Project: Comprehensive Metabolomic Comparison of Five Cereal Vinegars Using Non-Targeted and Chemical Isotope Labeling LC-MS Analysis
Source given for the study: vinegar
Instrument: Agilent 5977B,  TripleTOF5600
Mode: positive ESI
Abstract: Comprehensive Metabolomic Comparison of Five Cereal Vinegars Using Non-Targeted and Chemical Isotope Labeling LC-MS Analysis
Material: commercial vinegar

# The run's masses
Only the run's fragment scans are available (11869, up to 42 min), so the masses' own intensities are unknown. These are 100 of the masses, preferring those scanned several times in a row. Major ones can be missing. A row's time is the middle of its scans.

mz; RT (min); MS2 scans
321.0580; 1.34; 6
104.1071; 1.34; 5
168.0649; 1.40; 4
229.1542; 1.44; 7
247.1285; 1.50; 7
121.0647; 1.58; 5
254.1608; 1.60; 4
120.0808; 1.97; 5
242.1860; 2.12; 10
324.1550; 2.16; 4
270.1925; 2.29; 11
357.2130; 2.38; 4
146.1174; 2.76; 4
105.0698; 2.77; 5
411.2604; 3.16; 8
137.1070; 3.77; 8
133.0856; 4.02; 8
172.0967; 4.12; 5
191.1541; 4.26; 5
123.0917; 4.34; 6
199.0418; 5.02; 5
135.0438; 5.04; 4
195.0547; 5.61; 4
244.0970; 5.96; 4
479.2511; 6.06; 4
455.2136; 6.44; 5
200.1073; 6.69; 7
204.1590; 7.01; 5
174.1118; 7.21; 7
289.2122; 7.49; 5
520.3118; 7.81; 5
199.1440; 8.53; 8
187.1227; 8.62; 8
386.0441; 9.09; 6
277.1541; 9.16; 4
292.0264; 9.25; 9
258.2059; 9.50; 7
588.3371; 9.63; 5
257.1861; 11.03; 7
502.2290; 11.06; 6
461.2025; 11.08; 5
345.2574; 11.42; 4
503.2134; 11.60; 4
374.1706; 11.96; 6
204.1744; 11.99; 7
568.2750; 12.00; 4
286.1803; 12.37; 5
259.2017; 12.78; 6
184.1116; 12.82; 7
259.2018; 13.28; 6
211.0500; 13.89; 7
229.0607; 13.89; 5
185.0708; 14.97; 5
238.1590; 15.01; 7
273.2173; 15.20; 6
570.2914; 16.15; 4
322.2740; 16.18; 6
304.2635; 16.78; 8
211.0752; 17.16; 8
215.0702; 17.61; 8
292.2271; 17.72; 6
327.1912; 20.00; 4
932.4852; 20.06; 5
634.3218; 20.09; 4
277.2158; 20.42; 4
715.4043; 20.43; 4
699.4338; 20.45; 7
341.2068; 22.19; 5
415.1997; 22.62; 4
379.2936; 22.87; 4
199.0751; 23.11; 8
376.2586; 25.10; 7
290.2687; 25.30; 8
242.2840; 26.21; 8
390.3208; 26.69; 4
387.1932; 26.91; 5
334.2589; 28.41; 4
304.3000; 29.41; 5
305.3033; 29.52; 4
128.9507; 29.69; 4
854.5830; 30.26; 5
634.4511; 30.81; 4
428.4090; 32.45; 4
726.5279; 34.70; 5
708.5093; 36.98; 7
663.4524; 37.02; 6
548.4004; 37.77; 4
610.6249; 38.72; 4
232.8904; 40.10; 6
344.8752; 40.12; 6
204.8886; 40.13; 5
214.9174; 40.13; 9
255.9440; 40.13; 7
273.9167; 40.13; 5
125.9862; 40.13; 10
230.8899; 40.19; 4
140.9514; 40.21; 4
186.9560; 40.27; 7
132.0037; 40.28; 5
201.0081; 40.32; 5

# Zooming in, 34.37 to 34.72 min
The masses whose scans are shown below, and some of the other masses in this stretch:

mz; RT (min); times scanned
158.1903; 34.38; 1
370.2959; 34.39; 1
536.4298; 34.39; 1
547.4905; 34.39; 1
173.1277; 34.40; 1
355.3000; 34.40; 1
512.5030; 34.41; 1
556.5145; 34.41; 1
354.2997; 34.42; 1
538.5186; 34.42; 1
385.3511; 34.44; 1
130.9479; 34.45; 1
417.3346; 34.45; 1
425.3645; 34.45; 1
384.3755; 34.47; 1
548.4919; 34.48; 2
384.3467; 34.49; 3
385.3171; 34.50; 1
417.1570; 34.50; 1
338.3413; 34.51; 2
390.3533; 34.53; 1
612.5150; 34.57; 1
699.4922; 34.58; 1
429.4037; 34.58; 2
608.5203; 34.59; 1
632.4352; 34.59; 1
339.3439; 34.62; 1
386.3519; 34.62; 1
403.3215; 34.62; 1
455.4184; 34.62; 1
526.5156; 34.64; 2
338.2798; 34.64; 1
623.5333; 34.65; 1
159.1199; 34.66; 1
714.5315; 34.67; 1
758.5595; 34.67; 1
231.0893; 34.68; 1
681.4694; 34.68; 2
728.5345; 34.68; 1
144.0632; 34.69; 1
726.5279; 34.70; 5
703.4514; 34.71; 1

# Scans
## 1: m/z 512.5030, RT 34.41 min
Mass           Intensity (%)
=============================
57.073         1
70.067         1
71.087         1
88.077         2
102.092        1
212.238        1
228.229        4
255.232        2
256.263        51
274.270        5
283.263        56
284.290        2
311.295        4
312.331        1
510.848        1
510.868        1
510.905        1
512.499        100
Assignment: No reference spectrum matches. Candidate ion formulas, none certain: C32H66NO3+, score 0.84. If C32H66NO3+: assigned product ions: 311.295 C20H39O2+, 283.263 C18H35O2+, 256.263 C16H34NO+.

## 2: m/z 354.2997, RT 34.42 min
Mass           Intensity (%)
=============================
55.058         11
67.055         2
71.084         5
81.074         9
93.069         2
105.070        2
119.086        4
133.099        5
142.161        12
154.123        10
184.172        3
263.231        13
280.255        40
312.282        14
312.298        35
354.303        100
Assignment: Ion formula C21H40NO3+; adduct and structure open. This scan alone may not settle the call. Much of the strong signal is not assigned to this ion.

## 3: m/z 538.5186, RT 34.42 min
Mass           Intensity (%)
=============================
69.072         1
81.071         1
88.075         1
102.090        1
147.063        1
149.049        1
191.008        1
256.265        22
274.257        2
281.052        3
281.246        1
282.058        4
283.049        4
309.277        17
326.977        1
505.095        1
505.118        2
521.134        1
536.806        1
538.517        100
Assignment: Ion formula C34H68NO3+; adduct and structure open. This scan alone may not settle the call. (p = 0.95).
Assigned peaks: 81.071 C6H9+ | 88.075 C4H10NO+ | 102.090 C5H12NO+ | 256.265 C16H34NO+ | 281.246 C18H33O2+ | 309.277 C20H37O2+ | 538.517 C34H68NO3+ (precursor)
Candidates for C34H67NO3 [M+H]+, with the chance of each: CCCCCCCCC=CCCCCCCCC(=O)OCCN(CCO)CCCCCCCCCCCC (in silico) (0.11) | not listed (0.89)

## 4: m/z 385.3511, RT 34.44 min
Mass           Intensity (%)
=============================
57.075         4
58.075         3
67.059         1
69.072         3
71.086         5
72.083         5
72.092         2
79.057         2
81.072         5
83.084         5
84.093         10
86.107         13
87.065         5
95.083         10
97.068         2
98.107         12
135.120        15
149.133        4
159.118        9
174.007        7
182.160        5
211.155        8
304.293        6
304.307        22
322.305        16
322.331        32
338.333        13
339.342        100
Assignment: Tentative composition C23H46NO3+. What was isolated is the M+1 isotope of that ion.

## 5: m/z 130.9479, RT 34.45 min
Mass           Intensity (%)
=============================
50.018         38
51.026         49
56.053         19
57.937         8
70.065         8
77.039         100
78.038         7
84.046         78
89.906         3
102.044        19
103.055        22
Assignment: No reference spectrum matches. No formula scored well.

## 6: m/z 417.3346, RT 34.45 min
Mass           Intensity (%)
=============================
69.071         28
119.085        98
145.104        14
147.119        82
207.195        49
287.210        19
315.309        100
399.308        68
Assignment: Tentative composition C27H45O3+.

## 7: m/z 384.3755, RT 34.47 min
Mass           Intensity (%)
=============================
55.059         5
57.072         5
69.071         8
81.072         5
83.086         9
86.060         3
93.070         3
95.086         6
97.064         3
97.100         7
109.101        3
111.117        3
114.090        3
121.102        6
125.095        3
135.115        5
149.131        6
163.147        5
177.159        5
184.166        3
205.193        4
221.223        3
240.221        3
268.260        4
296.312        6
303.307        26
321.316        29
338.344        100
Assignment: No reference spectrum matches. No formula scored well. Fragments with one fitting formula: 121.102 C9H13+, 95.086 C7H11+, 83.086 C6H11+.

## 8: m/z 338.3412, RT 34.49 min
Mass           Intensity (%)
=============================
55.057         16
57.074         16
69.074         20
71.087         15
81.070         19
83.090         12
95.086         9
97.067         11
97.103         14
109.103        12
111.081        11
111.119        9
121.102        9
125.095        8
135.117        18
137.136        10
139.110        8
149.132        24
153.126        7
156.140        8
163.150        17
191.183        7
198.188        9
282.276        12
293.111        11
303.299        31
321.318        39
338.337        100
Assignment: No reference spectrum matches. No formula scored well. Fragments with one fitting formula: 135.117 C10H15+, 121.102 C9H13+, 111.081 C7H11O+, 95.086 C7H11+, 81.070 C6H9+.

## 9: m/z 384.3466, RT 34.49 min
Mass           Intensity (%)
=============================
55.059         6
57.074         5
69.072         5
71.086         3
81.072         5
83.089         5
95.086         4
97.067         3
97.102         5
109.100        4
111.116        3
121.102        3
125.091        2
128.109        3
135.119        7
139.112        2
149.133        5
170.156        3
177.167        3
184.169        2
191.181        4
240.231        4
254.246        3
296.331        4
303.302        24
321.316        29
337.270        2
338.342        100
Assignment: C23H46NO3+; most likely C23H45NO3 as [M+H]+. No structure assigned. (p = 0.95). Likely class: Fatty Acyls.
Assigned peaks: 97.102 C7H13+ | 149.133 C11H17+ | 240.231 C15H30NO+ | 296.331 C20H42N+ (loss of C3H4O3) | 321.316 C22H41O+ (loss of CH5NO2) | 338.342 C22H44NO+ (loss of CH2O2)

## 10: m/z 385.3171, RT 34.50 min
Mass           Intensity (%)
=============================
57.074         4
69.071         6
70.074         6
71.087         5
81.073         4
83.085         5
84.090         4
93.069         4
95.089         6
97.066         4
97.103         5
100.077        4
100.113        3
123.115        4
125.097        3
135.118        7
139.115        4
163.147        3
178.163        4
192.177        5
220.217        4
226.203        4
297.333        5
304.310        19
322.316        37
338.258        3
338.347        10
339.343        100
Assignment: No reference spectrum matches. No formula scored well. Fragments with one fitting formula: 135.118 C10H15+, 83.085 C6H11+.

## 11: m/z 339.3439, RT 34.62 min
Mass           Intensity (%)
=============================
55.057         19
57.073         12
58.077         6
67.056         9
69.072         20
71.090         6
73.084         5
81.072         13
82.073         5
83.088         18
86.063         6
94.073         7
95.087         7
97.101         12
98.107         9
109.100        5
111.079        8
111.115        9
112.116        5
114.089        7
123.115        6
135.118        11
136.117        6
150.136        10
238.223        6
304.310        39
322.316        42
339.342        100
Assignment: Tentative composition C22H44NO+. What was isolated is the M+1 isotope of that ion.

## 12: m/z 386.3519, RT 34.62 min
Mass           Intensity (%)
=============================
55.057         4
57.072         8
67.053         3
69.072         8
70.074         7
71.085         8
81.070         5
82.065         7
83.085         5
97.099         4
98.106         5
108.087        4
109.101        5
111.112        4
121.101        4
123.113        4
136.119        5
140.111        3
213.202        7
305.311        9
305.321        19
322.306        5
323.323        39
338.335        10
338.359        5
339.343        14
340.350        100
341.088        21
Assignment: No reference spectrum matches. No formula scored well. Fragments with one fitting formula: 109.101 C8H13+, 82.065 C5H8N+, 81.070 C6H9+, 71.085 C5H11+.

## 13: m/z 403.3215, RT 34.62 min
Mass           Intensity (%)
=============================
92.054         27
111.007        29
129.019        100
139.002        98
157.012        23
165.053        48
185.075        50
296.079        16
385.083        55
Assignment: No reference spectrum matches. No formula scored well. Fragments with one fitting formula: 129.019 C5H5O4+, 111.007 C5H3O3+.

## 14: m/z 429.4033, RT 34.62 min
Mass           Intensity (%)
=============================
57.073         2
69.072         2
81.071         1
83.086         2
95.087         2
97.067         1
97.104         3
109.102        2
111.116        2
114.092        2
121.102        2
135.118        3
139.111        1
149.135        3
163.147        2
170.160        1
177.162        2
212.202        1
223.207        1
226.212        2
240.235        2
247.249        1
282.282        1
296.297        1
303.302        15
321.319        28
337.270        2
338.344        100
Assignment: Ion formula C25H53N2O3+; adduct and structure open. (p = 0.97).
Assigned peaks: 303.302 C17H39N2O2+ | 338.344 C22H44NO+ (loss of C3H9NO2)

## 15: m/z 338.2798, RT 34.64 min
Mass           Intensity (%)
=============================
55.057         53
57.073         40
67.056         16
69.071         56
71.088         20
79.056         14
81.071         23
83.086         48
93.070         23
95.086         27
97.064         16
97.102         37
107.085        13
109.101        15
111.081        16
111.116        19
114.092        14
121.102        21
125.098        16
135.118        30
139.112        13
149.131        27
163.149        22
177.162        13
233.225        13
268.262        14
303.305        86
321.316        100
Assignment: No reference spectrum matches. No formula scored well. Fragments with one fitting formula: 163.149 C12H19+, 135.118 C10H15+, 121.102 C9H13+, 111.116 C8H15+, 111.081 C7H11O+, 109.101 C8H13+, 97.102 C7H13+, 95.086 C7H11+, 93.070 C7H9+, 83.086 C6H11+, 79.056 C6H7+.

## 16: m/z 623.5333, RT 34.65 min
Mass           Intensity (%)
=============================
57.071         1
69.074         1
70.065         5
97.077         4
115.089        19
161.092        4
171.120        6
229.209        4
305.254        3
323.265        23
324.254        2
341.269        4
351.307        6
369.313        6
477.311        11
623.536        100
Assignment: Tentative composition C37H71N2O5+.

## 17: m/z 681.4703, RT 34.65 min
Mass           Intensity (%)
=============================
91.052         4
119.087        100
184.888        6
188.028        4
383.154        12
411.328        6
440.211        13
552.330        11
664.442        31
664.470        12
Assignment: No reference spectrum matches. No formula scored well. Precursor loses NH3 to 664.442. Fragments with one fitting formula: 119.087 C9H11+.

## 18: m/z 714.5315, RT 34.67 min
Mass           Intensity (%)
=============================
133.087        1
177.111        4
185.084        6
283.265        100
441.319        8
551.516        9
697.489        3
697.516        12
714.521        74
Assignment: [M+NH4]+ of C36H72O12; a weak lead is CCCCCCCCCCCCCCCC(=O)OCCOCCOCCOCCOCCOCCOCCOCCOCCOCCO or something close to it. (p = 0.70).
Assigned peaks: 283.265 C18H35O2+

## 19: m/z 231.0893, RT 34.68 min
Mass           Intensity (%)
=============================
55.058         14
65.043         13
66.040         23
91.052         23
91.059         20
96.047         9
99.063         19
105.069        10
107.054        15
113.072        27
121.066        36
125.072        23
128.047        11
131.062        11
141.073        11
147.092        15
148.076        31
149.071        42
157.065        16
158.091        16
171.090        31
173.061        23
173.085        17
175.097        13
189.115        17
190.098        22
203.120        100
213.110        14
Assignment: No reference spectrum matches. No formula scored well. Precursor loses C6H8O6 to 55.058. Fragments with one fitting formula: 125.072 C6H9N2O+, 113.072 C5H9N2O+.

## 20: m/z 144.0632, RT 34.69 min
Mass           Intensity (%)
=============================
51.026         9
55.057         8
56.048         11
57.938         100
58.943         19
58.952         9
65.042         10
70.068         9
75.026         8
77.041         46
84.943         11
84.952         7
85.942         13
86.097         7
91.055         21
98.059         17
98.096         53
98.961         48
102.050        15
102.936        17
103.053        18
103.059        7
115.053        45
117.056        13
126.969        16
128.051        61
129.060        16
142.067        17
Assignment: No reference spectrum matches. No formula scored well. Precursor loses CH2O2 to 98.059. Fragments with one fitting formula: 56.048 C3H6N+.

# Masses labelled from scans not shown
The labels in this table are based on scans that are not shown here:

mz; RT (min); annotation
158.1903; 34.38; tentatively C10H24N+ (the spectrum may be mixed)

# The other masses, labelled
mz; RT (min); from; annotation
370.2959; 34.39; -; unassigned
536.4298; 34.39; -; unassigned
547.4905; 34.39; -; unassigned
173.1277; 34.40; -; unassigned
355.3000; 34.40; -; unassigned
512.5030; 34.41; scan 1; unassigned
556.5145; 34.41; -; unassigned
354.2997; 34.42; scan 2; probably C21H40NO3+ (the spectrum may be mixed)
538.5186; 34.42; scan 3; probably C34H68NO3+
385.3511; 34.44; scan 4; perhaps an isotope peak of C23H46NO3+
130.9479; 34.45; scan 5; unassigned
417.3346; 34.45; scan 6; tentatively C27H45O3+
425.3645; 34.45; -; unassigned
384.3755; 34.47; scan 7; unassigned
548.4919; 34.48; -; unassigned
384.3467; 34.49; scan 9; probably C23H45NO3 [M+H]+
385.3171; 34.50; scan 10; unassigned
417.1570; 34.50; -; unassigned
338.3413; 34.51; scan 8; unassigned
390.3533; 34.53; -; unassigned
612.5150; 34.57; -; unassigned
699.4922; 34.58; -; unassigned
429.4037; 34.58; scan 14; C25H53N2O3+
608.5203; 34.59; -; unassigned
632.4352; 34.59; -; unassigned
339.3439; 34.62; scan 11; perhaps an isotope peak of C22H44NO+
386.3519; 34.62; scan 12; unassigned
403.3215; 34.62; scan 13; unassigned
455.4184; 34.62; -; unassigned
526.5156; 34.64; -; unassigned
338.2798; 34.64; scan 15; unassigned
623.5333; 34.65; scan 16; tentatively C37H71N2O5+
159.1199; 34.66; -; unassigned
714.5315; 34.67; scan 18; tentatively CCCCCCCCCCCCCCCC(=O)OCCOCCOCCOCCOCCOCCOCCOCCOCCOCCO or an isomer, C36H72O12 [M+NH4]+, usually a lab contaminant
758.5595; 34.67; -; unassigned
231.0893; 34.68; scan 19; unassigned
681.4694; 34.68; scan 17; unassigned
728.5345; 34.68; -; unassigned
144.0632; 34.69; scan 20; unassigned
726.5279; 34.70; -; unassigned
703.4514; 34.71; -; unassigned